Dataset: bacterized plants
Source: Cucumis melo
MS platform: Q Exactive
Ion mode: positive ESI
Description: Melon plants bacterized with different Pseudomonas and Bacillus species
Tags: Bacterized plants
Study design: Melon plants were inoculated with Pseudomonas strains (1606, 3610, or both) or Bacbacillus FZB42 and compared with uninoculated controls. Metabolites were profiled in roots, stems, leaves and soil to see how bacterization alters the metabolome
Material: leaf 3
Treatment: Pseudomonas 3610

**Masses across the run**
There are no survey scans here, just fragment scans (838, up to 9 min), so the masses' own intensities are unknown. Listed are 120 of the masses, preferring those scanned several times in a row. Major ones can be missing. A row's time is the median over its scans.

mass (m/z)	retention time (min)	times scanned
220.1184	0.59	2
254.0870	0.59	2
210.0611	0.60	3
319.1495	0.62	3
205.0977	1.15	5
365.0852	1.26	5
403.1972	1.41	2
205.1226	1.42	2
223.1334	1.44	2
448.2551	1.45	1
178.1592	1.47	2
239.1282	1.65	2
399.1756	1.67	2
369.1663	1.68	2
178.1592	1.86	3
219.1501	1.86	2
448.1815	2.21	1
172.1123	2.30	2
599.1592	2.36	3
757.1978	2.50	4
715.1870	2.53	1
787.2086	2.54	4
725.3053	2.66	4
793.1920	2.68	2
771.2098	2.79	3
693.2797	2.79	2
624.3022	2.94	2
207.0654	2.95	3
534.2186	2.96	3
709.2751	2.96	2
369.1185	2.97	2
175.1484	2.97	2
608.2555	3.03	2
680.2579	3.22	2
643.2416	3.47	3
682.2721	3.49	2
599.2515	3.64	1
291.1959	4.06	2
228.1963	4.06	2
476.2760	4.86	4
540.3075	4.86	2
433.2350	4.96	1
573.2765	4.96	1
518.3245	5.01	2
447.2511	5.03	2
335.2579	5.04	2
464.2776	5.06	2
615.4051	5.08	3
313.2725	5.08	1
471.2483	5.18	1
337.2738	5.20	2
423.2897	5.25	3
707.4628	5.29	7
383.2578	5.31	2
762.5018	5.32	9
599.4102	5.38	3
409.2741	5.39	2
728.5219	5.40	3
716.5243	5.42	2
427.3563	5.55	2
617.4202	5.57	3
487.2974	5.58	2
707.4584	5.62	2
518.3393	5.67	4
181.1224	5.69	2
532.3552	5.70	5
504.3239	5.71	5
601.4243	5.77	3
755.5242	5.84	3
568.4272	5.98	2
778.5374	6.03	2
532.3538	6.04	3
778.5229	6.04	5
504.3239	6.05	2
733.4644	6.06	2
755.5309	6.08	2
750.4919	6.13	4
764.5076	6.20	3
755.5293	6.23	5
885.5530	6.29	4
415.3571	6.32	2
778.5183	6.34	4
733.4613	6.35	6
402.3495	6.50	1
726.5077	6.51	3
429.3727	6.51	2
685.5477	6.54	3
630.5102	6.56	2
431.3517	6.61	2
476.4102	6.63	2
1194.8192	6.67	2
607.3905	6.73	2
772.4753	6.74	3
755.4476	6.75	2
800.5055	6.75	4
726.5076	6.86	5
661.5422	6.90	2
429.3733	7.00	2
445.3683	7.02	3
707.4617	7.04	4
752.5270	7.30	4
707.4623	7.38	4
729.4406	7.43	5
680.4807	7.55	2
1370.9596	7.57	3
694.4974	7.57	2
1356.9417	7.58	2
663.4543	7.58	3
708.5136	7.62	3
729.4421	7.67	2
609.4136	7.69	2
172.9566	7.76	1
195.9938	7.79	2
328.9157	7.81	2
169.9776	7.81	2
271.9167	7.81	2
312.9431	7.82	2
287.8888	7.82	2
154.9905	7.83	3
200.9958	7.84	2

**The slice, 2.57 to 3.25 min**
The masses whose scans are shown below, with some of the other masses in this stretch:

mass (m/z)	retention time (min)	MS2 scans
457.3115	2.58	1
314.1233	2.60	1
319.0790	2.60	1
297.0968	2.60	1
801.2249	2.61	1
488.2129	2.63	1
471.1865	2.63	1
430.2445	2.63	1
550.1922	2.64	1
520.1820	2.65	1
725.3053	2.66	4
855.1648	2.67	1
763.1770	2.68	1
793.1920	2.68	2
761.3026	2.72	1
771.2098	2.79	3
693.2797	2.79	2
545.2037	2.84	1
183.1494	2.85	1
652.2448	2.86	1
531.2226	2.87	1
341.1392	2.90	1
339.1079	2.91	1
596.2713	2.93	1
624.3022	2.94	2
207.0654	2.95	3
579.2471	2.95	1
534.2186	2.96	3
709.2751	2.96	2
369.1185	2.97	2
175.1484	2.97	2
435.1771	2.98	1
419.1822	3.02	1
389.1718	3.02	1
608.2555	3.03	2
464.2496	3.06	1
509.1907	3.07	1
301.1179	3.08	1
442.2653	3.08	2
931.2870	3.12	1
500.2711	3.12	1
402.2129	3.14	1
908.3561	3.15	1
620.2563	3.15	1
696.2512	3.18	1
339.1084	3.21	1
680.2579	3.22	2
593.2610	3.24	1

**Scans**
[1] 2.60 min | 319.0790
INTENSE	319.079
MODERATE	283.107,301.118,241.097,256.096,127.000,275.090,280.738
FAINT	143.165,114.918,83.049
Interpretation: Ion formula C14H16NaO7+; adduct and structure open. This ion alone may not settle the call.

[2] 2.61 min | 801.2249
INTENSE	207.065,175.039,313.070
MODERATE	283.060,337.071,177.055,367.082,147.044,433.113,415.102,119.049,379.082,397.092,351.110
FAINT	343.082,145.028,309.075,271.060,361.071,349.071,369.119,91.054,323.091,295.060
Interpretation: [M+H]+ of C38H40O19; a weak lead is 6'''-O-Sinapoylsaponarin, COc1cc(C=CC(=O)OCC2OC(Oc3cc4oc(-c5ccc(O)cc5)cc(=O)c4c(O)c3C3OC(CO)C(O)C(O)C3O)C(O)C(O)C2O)cc(OC)c1O or something close to it. Confidence 0.52. Class: Flavonoids.
Annotated peaks: 119.049 C8H7O+; 147.044 C9H7O2+; 175.039 C10H7O3+; 177.055 C10H9O3+; 207.065 C11H11O4+; 283.060 C16H11O5+; 313.070 C17H13O6+; 337.071 C19H13O6+; 343.082 C18H15O7+; 367.082 C20H15O7+; 379.082 C21H15O7+; 397.092 C21H17O8+; 415.102 C21H19O9+; 433.113 C21H21O10+
Possible structures for C38H40O19 [M+H]+ (probability): 6'''-O-Sinapoylsaponarin, COc1cc(C=CC(=O)OCC2OC(Oc3cc4oc(-c5ccc(O)cc5)cc(=O)c4c(O)c3C3OC(CO)C(O)C(O)C3O)C(O)C(O)C2O)cc(OC)c1O (15%); 2''-O-(6-sinapoylglucosyl)isovitexin, COc1cc(C=CC(=O)OCC2OC(OC3C(c4c(O)cc5oc(-c6ccc(O)cc6)cc(=O)c5c4O)OC(CO)C(O)C3O)C(O)C(O)C2O)cc(OC)c1O (9%); none of these (76%)

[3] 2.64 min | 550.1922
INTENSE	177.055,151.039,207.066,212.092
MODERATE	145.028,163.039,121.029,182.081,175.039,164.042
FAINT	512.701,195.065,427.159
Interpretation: Tentative composition C26H32NO12+. This scan alone may not settle the call. Confidence 0.80.
Annotated peaks: 121.029 C7H5O2+; 145.028 C9H5O2+; 151.039 C8H7O3+; 163.039 C9H7O3+; 175.039 C10H7O3+; 177.055 C10H9O3+; 182.081 C9H12NO3+; 195.065 C10H11O4+; 207.066 C11H11O4+; 212.092 C10H14NO4+; 427.159 C20H27O10+

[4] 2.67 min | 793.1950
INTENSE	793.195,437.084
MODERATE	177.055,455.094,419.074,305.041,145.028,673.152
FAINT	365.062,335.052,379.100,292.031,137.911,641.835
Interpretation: Likely formula C37H38O18 ([M+Na]+, ion C37H38NaO18+). Confidence 0.99. Class: Flavonoids.
Annotated peaks: 145.028 C9H5O2+; 177.055 C10H9O3+; 305.041 C16H10NaO5+; 335.052 C17H12NaO6+; 365.062 C18H14NaO7+; 379.100 C16H20NaO9+; 419.074 C21H16NaO8+; 437.084 C21H18NaO9+; 455.094 C21H20NaO10+; 673.152 C33H30NaO14+; 793.195 C37H38NaO18+ precursor
Possible structures for C37H38O18 [M+Na]+ (probability): 2''-O-(6-feruloylglucosyl)isovitexin, COc1cc(C=CC(=O)OCC2OC(OC3C(c4c(O)cc5oc(-c6ccc(O)cc6)cc(=O)c5c4O)OC(CO)C(O)C3O)C(O)C(O)C2O)ccc1O (27%); 6'''-Feruloylsaponarin, COc1cc(C=CC(=O)OCC2OC(Oc3cc4oc(-c5ccc(O)cc5)cc(=O)c4c(O)c3C3OC(CO)C(O)C(O)C3O)C(O)C(O)C2O)ccc1O (12%); none of these (61%)

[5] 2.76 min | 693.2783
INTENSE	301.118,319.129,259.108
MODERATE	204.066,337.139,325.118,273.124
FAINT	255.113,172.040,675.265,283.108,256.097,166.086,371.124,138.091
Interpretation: Likely formula C35H40N4O11 ([M+H]+, ion C35H41N4O11+). Confidence 0.71.
Annotated peaks: 172.040 C10H6NO2+; 204.066 C11H10NO3+; 255.113 C15H15N2O2+; 259.108 C14H15N2O3+; 273.124 C15H17N2O3+; 301.118 C16H17N2O4+; 319.129 C16H19N2O5+; 325.118 C18H17N2O4+; 337.139 C16H21N2O6+; 675.265 C35H39N4O10+

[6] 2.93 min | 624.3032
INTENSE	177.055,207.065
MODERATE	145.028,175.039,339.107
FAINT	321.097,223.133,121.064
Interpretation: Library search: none. Tentative formulas, best first: C31H46NO12+, score 0.49.

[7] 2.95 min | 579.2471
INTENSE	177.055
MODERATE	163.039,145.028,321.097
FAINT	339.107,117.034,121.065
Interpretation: Tentative composition C29H39O12+. Confidence 0.50.
Annotated peaks: 145.028 C9H5O2+; 163.039 C9H7O3+; 177.055 C10H9O3+; 321.097 C16H17O7+; 339.107 C16H19O8+

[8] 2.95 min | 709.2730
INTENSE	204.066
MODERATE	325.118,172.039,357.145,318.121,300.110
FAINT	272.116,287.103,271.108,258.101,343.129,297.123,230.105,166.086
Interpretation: Tentative composition C35H41N4O12+. Confidence 0.58.
Annotated peaks: 172.039 C10H6NO2+; 204.066 C11H10NO3+; 318.121 C16H18N2O5+•; 325.118 C18H17N2O4+; 357.145 C19H21N2O5+
Possible structures for C35H40N4O12 [M+H]+ (probability): COC(=O)C1C(=O)c2c([nH]c(Cc3[nH]c(C=O)c(C)c3CCO)c2C)C1c1[nH]c(CC2NC(=O)C(C(O)CO)=C2C(=O)O)c(C)c1CCC(=O)O (in silico) (12%); none of these (88%)

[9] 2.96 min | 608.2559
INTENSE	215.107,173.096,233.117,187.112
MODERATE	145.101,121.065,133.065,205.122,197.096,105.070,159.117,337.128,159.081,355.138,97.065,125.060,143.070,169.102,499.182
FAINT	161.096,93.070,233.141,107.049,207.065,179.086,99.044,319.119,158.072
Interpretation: Tentative composition C26H42NO15+. Confidence 0.68.
Annotated peaks: 97.065 C6H9O+; 105.070 C8H9+; 121.065 C8H9O+; 125.060 C7H9O2+; 133.065 C9H9O+; 143.070 C7H11O3+; 145.101 C11H13+; 159.081 C11H11O+; 159.117 C12H15+; 169.102 C13H13+; 173.096 C12H13O+; 187.112 C13H15O+; 197.096 C14H13O+; 205.122 C13H17O2+; 215.107 C14H15O2+; 233.117 C14H17O3+; 337.128 C17H21O7+; 355.138 C17H23O8+; 499.182 C23H31O12+

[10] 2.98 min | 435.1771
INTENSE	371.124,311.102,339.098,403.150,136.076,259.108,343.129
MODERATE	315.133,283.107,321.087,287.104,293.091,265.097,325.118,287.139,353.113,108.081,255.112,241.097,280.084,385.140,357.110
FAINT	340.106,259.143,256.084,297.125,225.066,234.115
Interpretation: Likely formula C21H26N2O8 ([M+H]+, ion C21H27N2O8+). Confidence 0.81.
Annotated peaks: 108.081 C7H10N+; 136.076 C8H10NO+; 241.097 C14H13N2O2+; 255.112 C15H15N2O2+; 259.108 C14H15N2O3+; 283.107 C16H15N2O3+; 287.104 C15H15N2O4+; 287.139 C16H19N2O3+; 315.133 C17H19N2O4+; 321.087 C18H13N2O4+; 325.118 C18H17N2O4+; 339.098 C18H15N2O5+; 343.129 C18H19N2O5+; 353.113 C19H17N2O5+; 357.110 C18H17N2O6+; 371.124 C19H19N2O6+; 385.140 C20H21N2O6+; 403.150 C20H23N2O7+

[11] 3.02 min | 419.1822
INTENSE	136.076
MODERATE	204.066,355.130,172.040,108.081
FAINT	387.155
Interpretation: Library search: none. Tentative formulas, best first: C21H27N2O7+, score 0.54. If right, neutral C21H26N2O7, [M+H]+. Under C21H27N2O7+: peaks explained: 355.130 C19H19N2O5+, 204.066 C11H10NO3+, 172.040 C10H6NO2+, 136.076 C8H10NO+, 108.081 C7H10N+.

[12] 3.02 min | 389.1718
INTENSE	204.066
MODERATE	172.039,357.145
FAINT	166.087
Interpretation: Likely formula C20H24N2O6 ([M+H]+, ion C20H25N2O6+). Confidence 0.74.
Annotated peaks: 166.087 C9H12NO2+; 172.039 C10H6NO2+; 204.066 C11H10NO3+; 357.145 C19H21N2O5+

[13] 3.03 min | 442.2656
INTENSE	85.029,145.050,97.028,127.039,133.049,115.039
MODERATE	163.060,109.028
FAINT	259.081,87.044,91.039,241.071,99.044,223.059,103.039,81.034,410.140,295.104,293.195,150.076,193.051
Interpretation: Neutral formula C19H36O10 ([M+NH4]+); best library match 2-octoxy-6-[[(2S,3R,4S,5R)-3,4,5-trihydroxyoxan-2-yl]oxymethyl]oxane-3,4,5-triol, SMILES CCCCCCCCOC1OC(COC2OCC(O)C(O)C2O)C(O)C(O)C1O. No standard was run, so an isomer is possible. Belongs to Lipids and lipid-like molecules > Fatty Acyls.
Annotated peaks: 85.029 C4H5O2+; 87.044 C4H7O2+; 91.039 C3H7O3+; 97.028 C5H5O2+; 99.044 C5H7O2+; 103.039 C4H7O3+; 109.028 C6H5O2+; 115.039 C5H7O3+; 127.039 C6H7O3+; 133.049 C5H9O4+; 145.050 C6H9O4+; 150.076 C5H12NO4+; 163.060 C6H11O5+; 241.071 C11H13O6+; 293.195 C14H29O6+

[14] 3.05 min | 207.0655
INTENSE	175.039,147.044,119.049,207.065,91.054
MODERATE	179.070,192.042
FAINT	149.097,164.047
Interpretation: Ion formula C11H11O4+; adduct and structure open. Confidence 1.00. Class: Cinnamic acids and derivatives.
Annotated peaks: 91.054 C7H7+; 119.049 C8H7O+; 147.044 C9H7O2+; 175.039 C10H7O3+; 179.070 C10H11O3+; 207.065 C11H11O4+ precursor

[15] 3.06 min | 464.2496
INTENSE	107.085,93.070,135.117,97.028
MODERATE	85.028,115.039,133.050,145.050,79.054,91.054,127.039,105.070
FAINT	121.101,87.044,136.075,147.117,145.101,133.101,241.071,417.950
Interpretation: Level 3: C21H34O10 | [M+NH4]+ | CC1(C)C2CC=C(COC3OC(COC4OCC(O)(CO)C4O)C(O)C(O)C3O)C1C2 or isomer. (Lipids and lipid-like molecules > Prenol lipids).
Annotated peaks: 79.054 C6H7+; 85.028 C4H5O2+; 87.044 C4H7O2+; 91.054 C7H7+; 93.070 C7H9+; 97.028 C5H5O2+; 105.070 C8H9+; 107.085 C8H11+; 115.039 C5H7O3+; 127.039 C6H7O3+; 133.050 C5H9O4+; 135.117 C10H15+; 145.050 C6H9O4+; 147.117 C11H15+; 241.071 C11H13O6+

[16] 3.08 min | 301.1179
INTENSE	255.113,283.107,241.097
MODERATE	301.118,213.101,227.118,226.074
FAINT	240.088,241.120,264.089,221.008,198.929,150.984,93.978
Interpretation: Likely formula C16H16N2O4 ([M+H]+, ion C16H17N2O4+). Confidence 0.90.
Annotated peaks: 213.101 C13H13N2O+; 227.118 C14H15N2O+; 241.097 C14H13N2O2+; 255.113 C15H15N2O2+; 283.107 C16H15N2O3+; 301.118 C16H17N2O4+ precursor
Possible structures for C16H16N2O4 [M+H]+ (probability): C=CC1=C(C)C(=CC2=NC(=O)C(CCC(=O)O)=C2C)NC1=O (16%); none of these (84%)

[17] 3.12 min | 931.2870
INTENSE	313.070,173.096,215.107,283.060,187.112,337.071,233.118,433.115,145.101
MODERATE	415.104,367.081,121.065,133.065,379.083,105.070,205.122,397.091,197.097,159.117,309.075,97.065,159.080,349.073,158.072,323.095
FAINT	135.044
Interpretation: Tentative composition C42H52NaO22+. This ion alone may not settle the call. Confidence 0.52.
Annotated peaks: 97.065 C6H9O+; 105.070 C8H9+; 121.065 C8H9O+; 133.065 C9H9O+; 135.044 C8H7O2+; 145.101 C11H13+; 159.080 C11H11O+; 159.117 C12H15+; 173.096 C12H13O+; 187.112 C13H15O+; 197.097 C14H13O+; 205.122 C13H17O2+; 215.107 C14H15O2+; 233.118 C14H17O3+; 283.060 C16H11O5+; 313.070 C17H13O6+; 323.095 C10H20NaO10+; 337.071 C19H13O6+; 349.073 C11H18NaO11+; 367.081 C20H15O7+; 379.083 C21H15O7+; 397.091 C21H17O8+; 415.104 C21H19O9+

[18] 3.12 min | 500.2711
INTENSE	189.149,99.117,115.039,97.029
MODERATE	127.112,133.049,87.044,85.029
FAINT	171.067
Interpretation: Likely formula C21H38O12 ([M+NH4]+, ion C21H42NO12+). Confidence 0.93. Class: Fatty Acyls.
Annotated peaks: 85.029 C4H5O2+; 87.044 C4H7O2+; 97.029 C5H5O2+; 99.117 C7H15+; 115.039 C5H7O3+; 127.112 C8H15O+; 133.049 C5H9O4+; 189.149 C10H21O3+

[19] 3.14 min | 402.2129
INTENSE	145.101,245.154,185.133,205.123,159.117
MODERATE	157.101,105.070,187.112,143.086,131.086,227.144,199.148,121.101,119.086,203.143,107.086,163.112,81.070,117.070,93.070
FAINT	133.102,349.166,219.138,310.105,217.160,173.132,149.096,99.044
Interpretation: Likely formula C19H28O8 ([M+NH4]+, ion C19H32NO8+). Confidence 0.97.
Annotated peaks: 81.070 C6H9+; 93.070 C7H9+; 105.070 C8H9+; 107.086 C8H11+; 117.070 C9H9+; 119.086 C9H11+; 121.101 C9H13+; 131.086 C10H11+; 133.102 C10H13+; 143.086 C11H11+; 145.101 C11H13+; 157.101 C12H13+; 159.117 C12H15+; 163.112 C11H15O+; 185.133 C14H17+; 187.112 C13H15O+; 199.148 C15H19+; 203.143 C14H19O+; 205.123 C13H17O2+; 227.144 C16H19O+; 245.154 C16H21O2+

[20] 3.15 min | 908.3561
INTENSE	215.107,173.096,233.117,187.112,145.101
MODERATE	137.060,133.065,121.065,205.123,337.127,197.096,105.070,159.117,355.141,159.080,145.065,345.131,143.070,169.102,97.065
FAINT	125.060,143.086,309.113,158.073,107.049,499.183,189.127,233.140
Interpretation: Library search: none. No confident formula. Small ions: 169.102 C13H13+, 159.117 C12H15+, 145.101 C11H13+, 143.070 C7H11O3+, 121.065 C8H9O+, 105.070 C8H9+, 97.065 C6H9O+.

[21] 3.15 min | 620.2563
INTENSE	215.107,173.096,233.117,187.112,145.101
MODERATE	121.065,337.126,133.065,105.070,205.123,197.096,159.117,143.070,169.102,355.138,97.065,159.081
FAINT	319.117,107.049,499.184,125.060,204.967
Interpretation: Likely formula C27H38O15 ([M+NH4]+, ion C27H42NO15+). Confidence 0.73.
Annotated peaks: 97.065 C6H9O+; 105.070 C8H9+; 107.049 C7H7O+; 121.065 C8H9O+; 125.060 C7H9O2+; 133.065 C9H9O+; 143.070 C7H11O3+; 145.101 C11H13+; 159.081 C11H11O+; 159.117 C12H15+; 169.102 C13H13+; 173.096 C12H13O+; 187.112 C13H15O+; 197.096 C14H13O+; 205.123 C13H17O2+; 215.107 C14H15O2+; 233.117 C14H17O3+; 319.117 C17H19O6+; 355.138 C17H23O8+

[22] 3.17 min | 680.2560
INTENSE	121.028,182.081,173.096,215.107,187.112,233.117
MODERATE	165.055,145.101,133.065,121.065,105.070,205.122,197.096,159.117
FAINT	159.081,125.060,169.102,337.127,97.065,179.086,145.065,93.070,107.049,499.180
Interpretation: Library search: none. Tentative formulas, best first: C32H42NO15+, score 0.77. If right, neutral C32H38O15, [M+NH4]+. Under C32H42NO15+: fragments: 233.117 C14H17O3+, 215.107 C14H15O2+, 205.122 C13H17O2+, 197.096 C14H13O+, 187.112 C13H15O+, 182.081 C9H12NO3+, 173.096 C12H13O+, 165.055 C9H9O3+, 159.117 C12H15+, 145.101 C11H13+, 133.065 C9H9O+, 121.065 C8H9O+, 121.028 C7H5O2+, 105.070 C8H9+.

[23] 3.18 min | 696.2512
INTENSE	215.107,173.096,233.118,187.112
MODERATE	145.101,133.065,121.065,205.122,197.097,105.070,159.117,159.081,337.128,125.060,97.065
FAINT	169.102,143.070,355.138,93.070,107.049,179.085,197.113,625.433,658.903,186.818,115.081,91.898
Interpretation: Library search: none. Tentative formulas, best first: C32H42NO16+, score 0.83. If right, neutral C32H38O16, [M+NH4]+. Under C32H42NO16+: assigned ions: 355.138 C17H23O8+, 337.128 C17H21O7+, 233.118 C14H17O3+, 215.107 C14H15O2+, 205.122 C13H17O2+, 197.097 C14H13O+, 187.112 C13H15O+, 173.096 C12H13O+, 169.102 C13H13+, 159.117 C12H15+, 159.081 C11H11O+, 145.101 C11H13+, 143.070 C7H11O3+, 133.065 C9H9O+, 125.060 C7H9O2+, 121.065 C8H9O+, 105.070 C8H9+, 97.065 C6H9O+.

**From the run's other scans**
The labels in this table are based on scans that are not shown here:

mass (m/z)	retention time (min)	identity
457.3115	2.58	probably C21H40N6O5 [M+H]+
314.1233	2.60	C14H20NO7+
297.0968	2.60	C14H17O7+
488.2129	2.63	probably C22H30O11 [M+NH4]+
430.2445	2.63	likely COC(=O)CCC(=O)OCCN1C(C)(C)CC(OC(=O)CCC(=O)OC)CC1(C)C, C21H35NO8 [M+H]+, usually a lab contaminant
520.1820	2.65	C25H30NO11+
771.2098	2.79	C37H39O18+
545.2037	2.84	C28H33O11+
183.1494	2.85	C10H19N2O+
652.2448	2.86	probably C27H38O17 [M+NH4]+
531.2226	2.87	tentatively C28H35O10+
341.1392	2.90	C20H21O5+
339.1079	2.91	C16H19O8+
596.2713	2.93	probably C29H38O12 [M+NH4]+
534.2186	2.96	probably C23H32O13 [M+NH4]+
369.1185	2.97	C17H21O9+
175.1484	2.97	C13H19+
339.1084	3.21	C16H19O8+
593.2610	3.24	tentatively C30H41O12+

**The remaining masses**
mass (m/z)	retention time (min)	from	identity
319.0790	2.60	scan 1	probably C14H16NaO7+
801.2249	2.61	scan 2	tentatively 6'''-O-Sinapoylsaponarin or an isomer, C38H40O19 [M+H]+
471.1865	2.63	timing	probably [M+H]+ of the molecule that gives 488.2129 (C22H30O11)
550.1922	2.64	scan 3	tentatively C26H32NO12+
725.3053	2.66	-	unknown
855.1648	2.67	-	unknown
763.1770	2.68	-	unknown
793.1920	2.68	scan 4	probably C37H38O18 [M+Na]+
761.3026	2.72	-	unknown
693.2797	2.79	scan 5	probably C35H40N4O11 [M+H]+
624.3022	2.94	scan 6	unknown
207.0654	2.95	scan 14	C11H11O4+
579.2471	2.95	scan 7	tentatively C29H39O12+
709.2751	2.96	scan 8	tentatively C35H41N4O12+
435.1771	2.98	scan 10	probably C21H26N2O8 [M+H]+
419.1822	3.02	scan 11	unknown
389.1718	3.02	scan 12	probably C20H24N2O6 [M+H]+
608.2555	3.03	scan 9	tentatively C26H42NO15+
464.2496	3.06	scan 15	tentatively CC1(C)C2CC=C(COC3OC(COC4OCC(O)(CO)C4O)C(O)C(O)C3O)C1C2 or an isomer, C21H34O10 [M+NH4]+
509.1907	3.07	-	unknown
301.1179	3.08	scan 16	probably C16H16N2O4 [M+H]+
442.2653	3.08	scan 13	putatively 2-octoxy-6-[[(2S,3R,4S,5R)-3,4,5-trihydroxyoxan-2-yl]oxymethyl]oxane-3,4,5-triol or an isomer, C19H36O10 [M+NH4]+
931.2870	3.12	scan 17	tentatively C42H52NaO22+
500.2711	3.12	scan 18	probably C21H38O12 [M+NH4]+
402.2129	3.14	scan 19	probably C19H28O8 [M+NH4]+
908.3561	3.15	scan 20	unknown
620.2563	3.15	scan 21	probably C27H38O15 [M+NH4]+
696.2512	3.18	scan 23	unknown
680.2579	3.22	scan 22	unknown

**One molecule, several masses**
- At 2.63 min, 2 masses probably come from one molecule, C22H30O11: 488.2129 [M+NH4]+ and 471.1865 [M+H]+.